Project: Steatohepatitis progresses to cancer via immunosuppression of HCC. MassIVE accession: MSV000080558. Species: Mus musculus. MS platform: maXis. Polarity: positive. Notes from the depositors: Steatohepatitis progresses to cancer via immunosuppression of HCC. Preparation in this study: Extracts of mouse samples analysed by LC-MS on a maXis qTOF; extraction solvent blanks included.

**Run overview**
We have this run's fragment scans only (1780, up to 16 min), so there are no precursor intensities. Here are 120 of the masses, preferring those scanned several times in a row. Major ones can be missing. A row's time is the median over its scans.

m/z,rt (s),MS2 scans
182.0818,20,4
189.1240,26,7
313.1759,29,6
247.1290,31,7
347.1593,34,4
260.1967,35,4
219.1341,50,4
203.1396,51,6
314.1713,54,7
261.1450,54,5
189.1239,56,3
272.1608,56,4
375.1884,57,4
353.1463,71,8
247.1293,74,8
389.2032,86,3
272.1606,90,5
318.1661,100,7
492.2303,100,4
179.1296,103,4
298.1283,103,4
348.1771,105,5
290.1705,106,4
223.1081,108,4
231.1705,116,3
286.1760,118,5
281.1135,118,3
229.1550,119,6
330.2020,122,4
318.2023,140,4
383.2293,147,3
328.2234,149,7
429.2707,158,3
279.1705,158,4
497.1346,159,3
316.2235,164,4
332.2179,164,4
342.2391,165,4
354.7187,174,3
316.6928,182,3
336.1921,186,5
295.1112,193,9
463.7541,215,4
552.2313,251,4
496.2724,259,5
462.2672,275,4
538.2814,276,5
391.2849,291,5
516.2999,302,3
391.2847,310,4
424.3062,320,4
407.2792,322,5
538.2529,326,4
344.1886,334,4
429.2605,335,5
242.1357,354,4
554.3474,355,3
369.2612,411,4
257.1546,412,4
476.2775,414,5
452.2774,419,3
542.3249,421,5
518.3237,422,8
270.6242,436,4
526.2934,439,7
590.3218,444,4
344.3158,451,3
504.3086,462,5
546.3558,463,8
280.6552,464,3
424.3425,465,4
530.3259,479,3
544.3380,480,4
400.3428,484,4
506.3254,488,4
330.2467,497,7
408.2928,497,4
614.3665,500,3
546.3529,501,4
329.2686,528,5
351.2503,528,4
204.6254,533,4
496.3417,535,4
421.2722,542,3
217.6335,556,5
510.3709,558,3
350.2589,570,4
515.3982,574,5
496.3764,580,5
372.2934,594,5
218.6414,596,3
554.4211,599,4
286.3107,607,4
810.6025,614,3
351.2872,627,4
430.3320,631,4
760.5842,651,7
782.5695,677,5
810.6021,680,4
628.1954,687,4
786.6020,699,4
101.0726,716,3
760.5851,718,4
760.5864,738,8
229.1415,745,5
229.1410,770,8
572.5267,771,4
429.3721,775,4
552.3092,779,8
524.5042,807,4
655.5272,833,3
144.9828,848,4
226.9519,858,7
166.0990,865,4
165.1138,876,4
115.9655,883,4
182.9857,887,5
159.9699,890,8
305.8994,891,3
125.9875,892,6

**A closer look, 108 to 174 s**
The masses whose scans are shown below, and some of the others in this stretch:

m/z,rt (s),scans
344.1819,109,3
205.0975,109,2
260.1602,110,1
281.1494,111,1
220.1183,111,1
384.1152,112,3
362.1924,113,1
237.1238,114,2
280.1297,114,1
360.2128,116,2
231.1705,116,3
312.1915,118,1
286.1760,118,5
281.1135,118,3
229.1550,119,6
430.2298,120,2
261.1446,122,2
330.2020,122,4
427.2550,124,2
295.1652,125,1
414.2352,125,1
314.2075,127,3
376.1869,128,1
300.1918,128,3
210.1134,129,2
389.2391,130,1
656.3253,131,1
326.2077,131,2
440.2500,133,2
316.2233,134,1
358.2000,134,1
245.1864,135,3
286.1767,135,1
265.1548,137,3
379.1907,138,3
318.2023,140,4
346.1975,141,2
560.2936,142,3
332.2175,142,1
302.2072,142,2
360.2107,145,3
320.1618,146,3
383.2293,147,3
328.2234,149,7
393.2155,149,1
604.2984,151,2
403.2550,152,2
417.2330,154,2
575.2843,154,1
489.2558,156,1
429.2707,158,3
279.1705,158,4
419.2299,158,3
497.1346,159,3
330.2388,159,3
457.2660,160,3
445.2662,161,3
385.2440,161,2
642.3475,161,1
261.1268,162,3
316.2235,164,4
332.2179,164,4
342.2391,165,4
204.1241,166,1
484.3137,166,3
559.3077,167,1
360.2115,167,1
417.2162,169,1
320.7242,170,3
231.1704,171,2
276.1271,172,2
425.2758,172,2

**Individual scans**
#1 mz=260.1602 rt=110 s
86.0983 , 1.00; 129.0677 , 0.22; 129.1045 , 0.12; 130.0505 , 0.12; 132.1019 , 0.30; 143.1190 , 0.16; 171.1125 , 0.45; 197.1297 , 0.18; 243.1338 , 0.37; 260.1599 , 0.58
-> Ion C11H22N3O4+, likely [M+H]+ of C11H21N3O4; structure open. Confidence 0.87.
Peak formulas, by exact mass:
  130.0505: C5H8NO3+
  132.1019: C6H14NO2+
  143.1190: C7H15N2O+
  171.1125: C8H15N2O2+
  197.1297: C10H17N2O2+
  243.1338: C11H19N2O4+
  260.1599: C11H22N3O4+ (precursor)

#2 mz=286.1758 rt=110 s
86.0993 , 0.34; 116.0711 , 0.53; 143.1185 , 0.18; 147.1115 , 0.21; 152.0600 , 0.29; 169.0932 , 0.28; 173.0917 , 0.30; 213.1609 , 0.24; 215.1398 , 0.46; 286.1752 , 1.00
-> Low-mass fragments fit 143.1185 C7H15N2O+, 116.0711 C5H10NO2+.

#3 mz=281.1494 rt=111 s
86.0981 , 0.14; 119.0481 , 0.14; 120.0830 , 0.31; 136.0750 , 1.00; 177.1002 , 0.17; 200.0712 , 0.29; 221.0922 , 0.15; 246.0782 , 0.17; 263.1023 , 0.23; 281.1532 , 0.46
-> Ion formula C14H21N2O4+; adduct and structure open.

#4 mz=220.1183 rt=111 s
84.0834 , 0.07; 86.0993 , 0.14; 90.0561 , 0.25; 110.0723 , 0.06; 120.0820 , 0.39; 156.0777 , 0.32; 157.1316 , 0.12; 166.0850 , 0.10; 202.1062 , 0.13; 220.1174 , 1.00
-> [M+H]+ of C9H17NO5; best candidate, uncertain: pantothenic acid, CC(C)(CO)C(O)C(=O)NCCC(=O)O. Confidence 0.56.
Peak formulas, by exact mass:
  90.0561: C3H8NO2+
  120.0820: C8H10N+
  220.1174: C9H18NO5+ (precursor)
Structure candidates for C9H17NO5 [M+H]+, most likely first:
  pantothenic acid, CC(C)(CO)C(O)C(=O)NCCC(=O)O (56%)
  Hyacinthacine c4, CC1C(O)C(O)C2C(O)C(O)C(CO)N12 (7%)
  other (37%)

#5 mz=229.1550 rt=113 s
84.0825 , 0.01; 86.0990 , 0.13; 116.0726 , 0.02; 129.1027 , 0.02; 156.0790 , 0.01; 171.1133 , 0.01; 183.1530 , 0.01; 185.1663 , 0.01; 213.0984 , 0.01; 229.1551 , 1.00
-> Ion formula C11H21N2O3+; adduct and structure open. A better scan would help confirm this.

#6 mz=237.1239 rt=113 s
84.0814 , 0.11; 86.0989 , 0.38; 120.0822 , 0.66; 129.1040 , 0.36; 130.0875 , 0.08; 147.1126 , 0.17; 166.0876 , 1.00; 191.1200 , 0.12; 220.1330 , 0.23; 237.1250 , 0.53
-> Ion formula C12H17N2O3+; adduct and structure open. A better scan would help confirm this.

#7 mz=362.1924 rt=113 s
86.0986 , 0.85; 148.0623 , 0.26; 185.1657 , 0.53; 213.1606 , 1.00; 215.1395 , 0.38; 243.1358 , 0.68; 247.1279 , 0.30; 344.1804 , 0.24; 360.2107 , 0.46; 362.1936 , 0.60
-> Ion C15H28N3O7+, likely [M+H]+ of C15H27N3O7; structure open. Confidence 0.98.
Peak formulas, by exact mass:
  185.1657: C10H21N2O+
  213.1606: C11H21N2O2+
  215.1395: C10H19N2O3+
  243.1358: C11H19N2O4+
  362.1936: C15H28N3O7+ (precursor)

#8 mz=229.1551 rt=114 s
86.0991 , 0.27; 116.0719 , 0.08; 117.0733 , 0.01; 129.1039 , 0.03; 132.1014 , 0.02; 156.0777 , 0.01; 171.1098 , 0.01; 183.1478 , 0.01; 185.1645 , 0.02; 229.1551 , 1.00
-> Ion formula C11H21N2O3+; adduct and structure open. A better scan would help confirm this.

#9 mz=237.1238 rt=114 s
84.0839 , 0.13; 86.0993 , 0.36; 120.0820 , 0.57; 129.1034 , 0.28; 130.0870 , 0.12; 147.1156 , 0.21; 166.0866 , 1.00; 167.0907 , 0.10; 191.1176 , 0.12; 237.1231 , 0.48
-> Tentatively Ala-phe, CC(N)C(=O)NC(Cc1ccccc1)C(=O)O or a related isomer (C12H16N2O3, [M+H]+). A better scan would help confirm this. Confidence 0.54.
Peak formulas, by exact mass:
  120.0820: C8H10N+
  129.1034: C6H13N2O+
  130.0870: C6H12NO2+
  166.0866: C9H12NO2+
  191.1176: C11H15N2O+
  237.1231: C12H17N2O3+ (precursor)
Structure candidates for C12H16N2O3 [M+H]+, most likely first:
  Ala-phe, CC(N)C(=O)NC(Cc1ccccc1)C(=O)O (23%)
  beta-Ala-Phe, NCCC(=O)NC(Cc1ccccc1)C(=O)O (4%)
  other (73%)

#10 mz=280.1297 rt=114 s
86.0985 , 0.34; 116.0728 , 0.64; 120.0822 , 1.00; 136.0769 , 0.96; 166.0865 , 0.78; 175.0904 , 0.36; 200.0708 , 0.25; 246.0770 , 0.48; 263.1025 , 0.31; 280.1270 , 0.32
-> Ion formula C13H18N3O4+; adduct and structure open. A better scan would help confirm this.

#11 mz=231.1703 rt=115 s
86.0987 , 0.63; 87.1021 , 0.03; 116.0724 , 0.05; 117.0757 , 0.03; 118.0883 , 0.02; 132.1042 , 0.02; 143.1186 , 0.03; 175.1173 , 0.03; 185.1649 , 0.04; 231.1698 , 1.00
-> Ion formula C11H23N2O3+; adduct and structure open. A better scan would help confirm this.

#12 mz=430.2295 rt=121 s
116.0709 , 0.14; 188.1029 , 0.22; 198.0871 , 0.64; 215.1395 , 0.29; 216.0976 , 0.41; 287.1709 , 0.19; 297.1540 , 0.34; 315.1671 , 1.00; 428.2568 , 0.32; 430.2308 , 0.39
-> Ion C18H32N5O7+, likely [M+H]+ of C18H31N5O7; structure open. Confidence 0.98.
Peak formulas, by exact mass:
  116.0709: C5H10NO2+
  188.1029: C7H14N3O3+
  198.0871: C8H12N3O3+
  215.1395: C10H19N2O3+
  216.0976: C8H14N3O4+
  315.1671: C13H23N4O5+
  430.2308: C18H32N5O7+ (precursor)

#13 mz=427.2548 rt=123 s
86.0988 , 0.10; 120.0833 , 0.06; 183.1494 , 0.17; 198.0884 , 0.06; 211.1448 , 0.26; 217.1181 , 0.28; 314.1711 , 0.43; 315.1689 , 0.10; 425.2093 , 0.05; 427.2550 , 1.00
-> Ion C20H35N4O6+, likely [M+H]+ of C20H34N4O6; structure open. Confidence 0.97. Likely class: Polypeptides.
Peak formulas, by exact mass:
  183.1494: C10H19N2O+
  198.0884: C8H12N3O3+
  211.1448: C11H19N2O2+
  217.1181: C9H17N2O4+
  314.1711: C14H24N3O5+
  427.2550: C20H35N4O6+ (precursor)
Structure candidates for C20H34N4O6 [M+H]+, most likely first:
  CCC(C)C(N)C(=O)N1CCCC1C(=O)N1CCCC1C(=O)NC(C(=O)O)C(C)O (in silico) (8%)
  CC(C)CC(N)C(=O)N1CCCC1C(=O)N1CCCC1C(=O)NC(C(=O)O)C(C)O (in silico) (6%)
  other (86%)

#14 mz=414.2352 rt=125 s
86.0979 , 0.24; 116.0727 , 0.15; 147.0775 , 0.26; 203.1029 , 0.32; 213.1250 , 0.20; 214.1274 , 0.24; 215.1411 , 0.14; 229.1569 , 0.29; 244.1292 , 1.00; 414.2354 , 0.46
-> Ion C18H32N5O6+, likely [M+H]+ of C18H31N5O6; structure open. Confidence 0.94. Likely class: Polypeptides.
Peak formulas, by exact mass:
  147.0775: C5H11N2O3+
  203.1029: C8H15N2O4+
  213.1250: C10H17N2O3+
  244.1292: C10H18N3O4+
  414.2354: C18H32N5O6+ (precursor)

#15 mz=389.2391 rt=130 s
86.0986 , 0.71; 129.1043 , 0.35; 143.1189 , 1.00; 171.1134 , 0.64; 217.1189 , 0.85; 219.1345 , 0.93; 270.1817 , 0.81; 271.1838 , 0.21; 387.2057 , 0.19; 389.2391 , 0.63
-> Ion C17H33N4O6+, likely [M+H]+ of C17H32N4O6; structure open. Confidence 0.94.
Peak formulas, by exact mass:
  143.1189: C7H15N2O+
  171.1134: C8H15N2O2+
  217.1189: C9H17N2O4+
  219.1345: C9H19N2O4+
  270.1817: C13H24N3O3+
  389.2391: C17H33N4O6+ (precursor)
Structure candidates for C17H32N4O6 [M+H]+, most likely first:
  CC(C)CC(NC(=O)CN)C(=O)NC(C(=O)NC(C(=O)O)C(C)O)C(C)C (in silico) (6%)
  CC(N)C(=O)NC(C(=O)NC(C(=O)NC(C(=O)O)C(C)O)C(C)C)C(C)C (4%)
  other (90%)

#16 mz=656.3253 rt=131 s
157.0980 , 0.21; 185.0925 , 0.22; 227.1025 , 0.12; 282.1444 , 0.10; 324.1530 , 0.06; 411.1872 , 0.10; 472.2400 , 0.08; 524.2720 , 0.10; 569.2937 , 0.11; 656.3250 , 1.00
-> Tentatively CCC(C)C(NC(=O)C(CCC(=O)O)NC(=O)C1CCCN1C(=O)C1CCCN1C(=O)C(N)CO)C(=O)NC(CC(N)=O)C(=O)O or a related isomer (C28H45N7O11, [M+H]+). Confidence 0.50. Likely class: Polypeptides.
Peak formulas, by exact mass:
  157.0980: C7H13N2O2+
  185.0925: C8H13N2O3+
  227.1025: C10H15N2O4+
  324.1530: C10H22N5O7+
  524.2720: C24H38N5O8+
  569.2937: C25H41N6O9+
  656.3250: C28H46N7O11+ (precursor)
Structure candidates for C28H45N7O11 [M+H]+, most likely first:
  CCC(C)C(NC(=O)C(CCC(=O)O)NC(=O)C1CCCN1C(=O)C1CCCN1C(=O)C(N)CO)C(=O)NC(CC(N)=O)C(=O)O (28%)
  other (72%)

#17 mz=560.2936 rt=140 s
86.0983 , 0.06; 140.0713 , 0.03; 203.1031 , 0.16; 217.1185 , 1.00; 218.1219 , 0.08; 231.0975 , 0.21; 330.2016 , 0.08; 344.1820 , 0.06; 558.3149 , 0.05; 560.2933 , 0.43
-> Ion C24H42N5O10+, likely [M+H]+ of C24H41N5O10; structure open. Confidence 0.97. Likely class: Polypeptides.
Peak formulas, by exact mass:
  203.1031: C8H15N2O4+
  217.1185: C9H17N2O4+
  231.0975: C9H15N2O5+
  344.1820: C15H26N3O6+
  560.2933: C24H42N5O10+ (precursor)
Structure candidates for C24H41N5O10 [M+H]+, most likely first:
  CCC(C)C(NC(=O)C(CCC(=O)O)NC(=O)C(N)C(C)O)C(=O)N1CCCC1C(=O)NC(C(=O)O)C(C)O (in silico) (12%)
  CC(C)CC(NC(=O)C(CCC(=O)O)NC(=O)C(N)C(C)O)C(=O)N1CCCC1C(=O)NC(C(=O)O)C(C)O (in silico) (7%)
  other (81%)

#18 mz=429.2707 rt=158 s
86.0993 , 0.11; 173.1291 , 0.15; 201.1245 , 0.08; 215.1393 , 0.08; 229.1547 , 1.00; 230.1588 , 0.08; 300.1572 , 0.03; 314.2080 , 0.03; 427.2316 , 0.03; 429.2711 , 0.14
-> Ion C20H37N4O6+, likely [M+H]+ of C20H36N4O6; structure open. Confidence 0.97.
Peak formulas, by exact mass:
  173.1291: C8H17N2O2+
  201.1245: C9H17N2O3+
  215.1393: C10H19N2O3+
  229.1547: C11H21N2O3+
  429.2711: C20H37N4O6+ (precursor)
Structure candidates for C20H36N4O6 [M+H]+, most likely first:
  CCC(C)C(NC(=O)C1CCCN1C(=O)C(NC(=O)C(N)C(C)O)C(C)C)C(=O)O (in silico) (7%)
  CC(C)CC(NC(=O)C1CCCN1C(=O)C(NC(=O)C(N)C(C)O)C(C)C)C(=O)O (in silico) (6%)
  other (87%)

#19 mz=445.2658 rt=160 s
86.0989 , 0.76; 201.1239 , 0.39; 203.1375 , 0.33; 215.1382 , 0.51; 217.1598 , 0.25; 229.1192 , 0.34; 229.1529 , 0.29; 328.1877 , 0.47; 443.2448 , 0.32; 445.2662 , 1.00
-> Ion formula C20H37N4O7+; adduct and structure open. A better scan would help confirm this.

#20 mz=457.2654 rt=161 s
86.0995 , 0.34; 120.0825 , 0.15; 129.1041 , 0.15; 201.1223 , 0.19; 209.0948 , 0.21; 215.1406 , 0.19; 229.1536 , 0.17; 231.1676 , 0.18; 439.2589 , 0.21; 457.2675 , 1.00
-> Best ion formula, uncertain: C21H37N4O7+. A better scan would help confirm this.

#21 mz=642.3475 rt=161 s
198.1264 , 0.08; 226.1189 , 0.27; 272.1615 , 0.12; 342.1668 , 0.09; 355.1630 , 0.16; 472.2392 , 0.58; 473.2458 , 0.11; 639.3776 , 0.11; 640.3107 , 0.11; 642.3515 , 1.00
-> No confident match or formula.

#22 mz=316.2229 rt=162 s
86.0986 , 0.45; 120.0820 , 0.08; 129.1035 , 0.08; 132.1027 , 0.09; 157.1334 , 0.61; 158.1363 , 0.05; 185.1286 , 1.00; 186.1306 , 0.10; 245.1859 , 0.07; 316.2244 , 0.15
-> Ion C15H30N3O4+, likely [M+H]+ of C15H29N3O4; structure open. A better scan would help confirm this. Confidence 0.74.
Peak formulas, by exact mass:
  120.0820: C8H10N+
  129.1035: C6H13N2O+
  132.1027: C6H14NO2+
  157.1334: C8H17N2O+
  185.1286: C9H17N2O2+
  245.1859: C12H25N2O3+
  316.2244: C15H30N3O4+ (precursor)
Structure candidates for C15H29N3O4 [M+H]+, most likely first:
  Leu-Ala-Leu, CC(C)CC(N)C(=O)NC(C)C(=O)NC(CC(C)C)C(=O)O (11%)
  Ala-Ile-Ile, CCC(C)C(NC(=O)C(NC(=O)C(C)N)C(C)CC)C(=O)O (5%)
  Ala-Leu-Leu, CC(C)CC(NC(=O)C(CC(C)C)NC(=O)C(C)N)C(=O)O (4%)
  Ala-Ile-Leu, CCC(C)C(NC(=O)C(C)N)C(=O)NC(CC(C)C)C(=O)O (3%)
  Ala-Leu-Ile, CCC(C)C(NC(=O)C(CC(C)C)NC(=O)C(C)N)C(=O)O (3%)
  other (74%)

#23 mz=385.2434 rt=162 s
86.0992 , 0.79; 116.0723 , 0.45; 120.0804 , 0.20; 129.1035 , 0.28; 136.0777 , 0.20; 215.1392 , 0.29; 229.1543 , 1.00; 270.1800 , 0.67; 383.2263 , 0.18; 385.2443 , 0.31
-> Best ion formula, uncertain: C18H33N4O5+. A better scan would help confirm this.

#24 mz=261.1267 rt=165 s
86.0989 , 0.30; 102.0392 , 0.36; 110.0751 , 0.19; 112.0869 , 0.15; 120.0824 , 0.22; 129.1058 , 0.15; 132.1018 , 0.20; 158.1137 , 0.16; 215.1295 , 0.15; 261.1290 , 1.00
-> Best ion formula, uncertain: C11H21N2O3S+. A better scan would help confirm this.

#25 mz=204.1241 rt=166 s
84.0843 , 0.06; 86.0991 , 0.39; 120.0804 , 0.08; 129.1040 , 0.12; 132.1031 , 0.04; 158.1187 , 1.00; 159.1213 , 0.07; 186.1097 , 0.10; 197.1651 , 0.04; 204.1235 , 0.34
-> Ion formula C9H18NO4+; adduct and structure open. A better scan would help confirm this. Confidence 0.96.
Peak formulas, by exact mass:
  120.0804: C8H10N+
  132.1031: C6H14NO2+
  158.1187: C8H16NO2+
  204.1235: C9H18NO4+ (precursor)

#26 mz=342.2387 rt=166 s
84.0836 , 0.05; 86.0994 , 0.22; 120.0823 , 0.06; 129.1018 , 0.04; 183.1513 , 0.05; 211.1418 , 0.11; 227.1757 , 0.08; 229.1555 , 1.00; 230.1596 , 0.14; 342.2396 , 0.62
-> Tentatively diprotin A, CCC(C)C(N)C(=O)N1CCCC1C(=O)NC(C(=O)O)C(C)CC or a related isomer (C17H31N3O4, [M+H]+). A better scan would help confirm this. Confidence 0.54.
Peak formulas, by exact mass:
  129.1018: C6H13N2O+
  227.1757: C12H23N2O2+
  229.1555: C11H21N2O3+
  342.2396: C17H32N3O4+ (precursor)
Structure candidates for C17H31N3O4 [M+H]+, most likely first:
  diprotin A, CCC(C)C(N)C(=O)N1CCCC1C(=O)NC(C(=O)O)C(C)CC (34%)
  CCC(C)C(N)C(=O)N1CCC(C(=O)NC(C(=O)O)C(C)C)CC1 (5%)
  Leu-Pro-Ile, CCC(C)C(NC(=O)C1CCCN1C(=O)C(N)CC(C)C)C(=O)O (4%)
  Ile-Pro-Leu, CCC(C)C(N)C(=O)N1CCCC1C(=O)NC(CC(C)C)C(=O)O (4%)
  other (53%)

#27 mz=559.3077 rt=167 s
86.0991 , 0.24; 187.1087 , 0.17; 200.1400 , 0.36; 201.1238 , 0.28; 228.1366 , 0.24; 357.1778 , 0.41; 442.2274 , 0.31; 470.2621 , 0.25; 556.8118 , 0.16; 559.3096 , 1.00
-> Best ion formula, uncertain: C24H43N6O9+. A better scan would help confirm this. Confidence 0.74.
Peak formulas, by exact mass:
  187.1087: C8H15N2O3+
  200.1400: C9H18N3O2+
  201.1238: C9H17N2O3+
  357.1778: C15H25N4O6+
  470.2621: C21H36N5O7+
  559.3096: C24H43N6O9+ (precursor)

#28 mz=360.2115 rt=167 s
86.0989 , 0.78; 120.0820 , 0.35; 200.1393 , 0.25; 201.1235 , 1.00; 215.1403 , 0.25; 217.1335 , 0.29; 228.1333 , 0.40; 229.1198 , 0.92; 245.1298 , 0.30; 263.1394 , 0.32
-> Best ion formula, uncertain: C16H30N3O6+. A better scan would help confirm this. Confidence 0.85.
Peak formulas, by exact mass:
  120.0820: C8H10N+
  200.1393: C9H18N3O2+
  201.1235: C9H17N2O3+
  215.1403: C10H19N2O3+
  217.1335: C13H17N2O+
  229.1198: C10H17N2O4+
  245.1298: C14H17N2O2+
  263.1394: C14H19N2O3+
Structure candidates for C16H29N3O6 [M+H]+, most likely first:
  Leu-Asp-Leu, CC(C)CC(N)C(=O)NC(CC(=O)O)C(=O)NC(CC(C)C)C(=O)O (7%)
  Ile-Asp-Ile, CCC(C)C(N)C(=O)NC(CC(=O)O)C(=O)NC(C(=O)O)C(C)CC (5%)
  Asp-Ile-Leu, CCC(C)C(NC(=O)C(N)CC(=O)O)C(=O)NC(CC(C)C)C(=O)O (4%)
  Leu-Asp-Ile, CCC(C)C(NC(=O)C(CC(=O)O)NC(=O)C(N)CC(C)C)C(=O)O (4%)
  Ile-Asp-Leu, CCC(C)C(N)C(=O)NC(CC(=O)O)C(=O)NC(CC(C)C)C(=O)O (4%)
  other (76%)

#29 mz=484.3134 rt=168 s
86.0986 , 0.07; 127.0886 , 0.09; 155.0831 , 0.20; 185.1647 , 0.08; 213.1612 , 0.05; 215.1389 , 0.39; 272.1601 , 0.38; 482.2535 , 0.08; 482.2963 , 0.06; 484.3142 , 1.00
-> Ion C23H42N5O6+, likely [M+H]+ of C23H41N5O6; structure open. Confidence 0.94. Likely class: Polypeptides.
Peak formulas, by exact mass:
  185.1647: C10H21N2O+
  213.1612: C11H21N2O2+
  215.1389: C10H19N2O3+
  272.1601: C12H22N3O4+
  484.3142: C23H42N5O6+ (precursor)
Structure candidates for C23H41N5O6 [M+H]+, most likely first:
  CC(C)CC(NC(=O)C(N)C(C)C)C(=O)NCC(=O)N1CCCC1C(=O)NC(C(=O)O)C(C)C (21%)
  CCC(C)C(NC(=O)C(N)C(C)C)C(=O)NCC(=O)N1CCCC1C(=O)NC(C(=O)O)C(C)C (in silico) (6%)
  CCC(C)C(N)C(=O)NC(C(=O)NCC(=O)N1CCCC1C(=O)NC(C(=O)O)C(C)C)C(C)C (in silico) (3%)
  other (70%)

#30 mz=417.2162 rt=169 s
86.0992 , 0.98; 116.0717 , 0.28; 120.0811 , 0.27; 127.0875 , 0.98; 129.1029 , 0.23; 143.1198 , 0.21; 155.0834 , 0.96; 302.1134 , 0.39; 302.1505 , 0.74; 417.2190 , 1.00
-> Low-mass fragments fit 129.1029 C6H13N2O+, 127.0875 C6H11N2O+, 120.0811 C8H10N+, 116.0717 C5H10NO2+. Possible markers: 120.0811 (phenylalanine immonium).

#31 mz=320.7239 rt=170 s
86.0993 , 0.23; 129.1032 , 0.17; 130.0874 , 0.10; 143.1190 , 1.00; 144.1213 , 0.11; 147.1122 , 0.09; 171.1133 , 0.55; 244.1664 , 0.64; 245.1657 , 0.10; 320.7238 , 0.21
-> Unknown.

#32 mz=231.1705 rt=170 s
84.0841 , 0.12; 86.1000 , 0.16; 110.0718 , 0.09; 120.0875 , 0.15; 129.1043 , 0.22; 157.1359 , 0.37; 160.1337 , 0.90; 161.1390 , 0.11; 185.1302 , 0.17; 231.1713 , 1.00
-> Ion C11H23N2O3+, likely [M+H]+ of C11H22N2O3; structure open.

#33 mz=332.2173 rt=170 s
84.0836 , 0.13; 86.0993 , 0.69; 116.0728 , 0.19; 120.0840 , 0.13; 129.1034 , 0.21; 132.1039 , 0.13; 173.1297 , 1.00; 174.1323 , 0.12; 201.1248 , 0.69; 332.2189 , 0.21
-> Best ion formula, uncertain: C15H30N3O5+. A better scan would help confirm this. Confidence 0.82.
Peak formulas, by exact mass:
  129.1034: C6H13N2O+
  173.1297: C8H17N2O2+
  201.1248: C9H17N2O3+
  332.2189: C15H30N3O5+ (precursor)
Structure candidates for C15H29N3O5 [M+H]+, most likely first:
  Ser-Leu-Leu, CC(C)CC(NC(=O)C(CC(C)C)NC(=O)C(N)CO)C(=O)O (13%)
  Ser-Ile-Ile, CCC(C)C(NC(=O)C(NC(=O)C(N)CO)C(C)CC)C(=O)O (8%)
  Ser-Ile-Leu, CCC(C)C(NC(=O)C(N)CO)C(=O)NC(CC(C)C)C(=O)O (7%)
  Thr-Val-Leu, CC(C)CC(NC(=O)C(NC(=O)C(N)C(C)O)C(C)C)C(=O)O (6%)
  Ser-Leu-Ile, CCC(C)C(NC(=O)C(CC(C)C)NC(=O)C(N)CO)C(=O)O (5%)
  other (61%)

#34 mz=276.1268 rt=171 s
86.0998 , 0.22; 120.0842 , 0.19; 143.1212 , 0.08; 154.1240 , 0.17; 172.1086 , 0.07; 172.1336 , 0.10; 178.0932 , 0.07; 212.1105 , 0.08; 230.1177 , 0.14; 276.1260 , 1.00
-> Precursor loses CH2O2 + H2O to 212.1105.

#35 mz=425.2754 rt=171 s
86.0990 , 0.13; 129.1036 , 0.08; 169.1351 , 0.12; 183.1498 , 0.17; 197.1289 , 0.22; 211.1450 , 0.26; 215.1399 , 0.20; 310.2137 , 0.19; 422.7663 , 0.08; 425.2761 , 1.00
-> Best ion formula, uncertain: C21H37N4O5+. Confidence 0.76.
Peak formulas, by exact mass:
  129.1036: C6H13N2O+
  169.1351: C9H17N2O+
  183.1498: C10H19N2O+
  197.1289: C10H17N2O2+
  211.1450: C11H19N2O2+
  215.1399: C10H19N2O3+
  310.2137: C16H28N3O3+
  425.2761: C21H37N4O5+ (precursor)

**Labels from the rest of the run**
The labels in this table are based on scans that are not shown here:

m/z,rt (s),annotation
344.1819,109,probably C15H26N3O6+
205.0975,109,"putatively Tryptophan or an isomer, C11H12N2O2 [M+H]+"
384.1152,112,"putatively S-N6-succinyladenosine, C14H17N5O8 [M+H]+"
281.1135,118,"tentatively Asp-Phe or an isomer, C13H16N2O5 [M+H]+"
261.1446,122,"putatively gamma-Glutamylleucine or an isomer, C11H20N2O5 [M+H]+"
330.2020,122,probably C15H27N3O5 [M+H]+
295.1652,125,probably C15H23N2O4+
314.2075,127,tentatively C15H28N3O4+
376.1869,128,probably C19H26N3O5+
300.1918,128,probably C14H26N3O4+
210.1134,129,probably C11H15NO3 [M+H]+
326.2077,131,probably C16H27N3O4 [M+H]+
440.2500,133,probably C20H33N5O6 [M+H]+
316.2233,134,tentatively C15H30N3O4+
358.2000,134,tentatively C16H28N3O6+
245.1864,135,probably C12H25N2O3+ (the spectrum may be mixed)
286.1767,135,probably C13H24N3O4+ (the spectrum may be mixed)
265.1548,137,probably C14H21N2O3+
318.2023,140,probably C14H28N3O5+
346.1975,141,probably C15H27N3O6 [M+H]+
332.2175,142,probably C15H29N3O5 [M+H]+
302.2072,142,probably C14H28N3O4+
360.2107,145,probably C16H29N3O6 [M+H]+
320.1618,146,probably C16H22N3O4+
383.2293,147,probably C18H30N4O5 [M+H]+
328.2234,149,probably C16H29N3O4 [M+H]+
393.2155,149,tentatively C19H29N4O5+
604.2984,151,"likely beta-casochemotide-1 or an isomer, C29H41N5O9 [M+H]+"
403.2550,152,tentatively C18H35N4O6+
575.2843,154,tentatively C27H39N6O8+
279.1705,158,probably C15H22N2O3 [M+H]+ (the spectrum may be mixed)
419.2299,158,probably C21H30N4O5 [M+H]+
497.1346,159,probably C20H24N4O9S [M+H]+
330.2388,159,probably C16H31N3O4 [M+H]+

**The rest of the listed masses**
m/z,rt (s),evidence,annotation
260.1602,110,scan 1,probably C11H21N3O4 [M+H]+
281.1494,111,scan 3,probably C14H21N2O4+
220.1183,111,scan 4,"tentatively pantothenic acid, C9H17NO5 [M+H]+"
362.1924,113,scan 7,probably C15H27N3O7 [M+H]+
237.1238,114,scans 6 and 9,"tentatively Ala-phe or an isomer, C12H16N2O3 [M+H]+"
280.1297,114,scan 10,probably C13H18N3O4+
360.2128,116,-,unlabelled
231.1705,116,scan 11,probably C11H23N2O3+
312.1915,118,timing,probably [M+H-H2O]+ of the molecule that gives 330.2020 (C15H27N3O5)
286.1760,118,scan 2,unlabelled
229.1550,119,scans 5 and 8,probably C11H21N2O3+
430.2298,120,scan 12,probably C18H31N5O7 [M+H]+
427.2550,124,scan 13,probably C20H34N4O6 [M+H]+
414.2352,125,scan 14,probably C18H31N5O6 [M+H]+
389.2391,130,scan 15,probably C17H32N4O6 [M+H]+
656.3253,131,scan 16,"tentatively CCC(C)C(NC(=O)C(CCC(=O)O)NC(=O)C1CCCN1C(=O)C1CCCN1C(=O)C(N)CO)C(=O)NC(CC(N)=O)C(=O)O or an isomer, C28H45N7O11 [M+H]+"
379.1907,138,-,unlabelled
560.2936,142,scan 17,probably C24H41N5O10 [M+H]+
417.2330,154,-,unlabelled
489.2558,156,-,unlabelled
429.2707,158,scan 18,probably C20H36N4O6 [M+H]+
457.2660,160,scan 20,tentatively C21H37N4O7+
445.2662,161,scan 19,probably C20H37N4O7+
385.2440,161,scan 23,tentatively C18H33N4O5+
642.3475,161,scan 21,unlabelled
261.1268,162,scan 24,tentatively C11H21N2O3S+
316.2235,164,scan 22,probably C15H29N3O4 [M+H]+
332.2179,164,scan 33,tentatively C15H30N3O5+
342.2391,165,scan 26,"tentatively diprotin A or an isomer, C17H31N3O4 [M+H]+"
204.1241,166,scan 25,probably C9H18NO4+
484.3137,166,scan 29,probably C23H41N5O6 [M+H]+
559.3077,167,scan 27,tentatively C24H43N6O9+
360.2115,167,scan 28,tentatively C16H30N3O6+
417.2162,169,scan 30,unlabelled
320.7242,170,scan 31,unlabelled
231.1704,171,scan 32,probably C11H22N2O3 [M+H]+
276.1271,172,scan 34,unlabelled
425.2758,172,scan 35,tentatively C21H37N4O5+

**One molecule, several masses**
- At 122 s, 2 masses probably come from one molecule, C15H27N3O5: 330.2020 [M+H]+ and 312.1915 [M+H-H2O]+.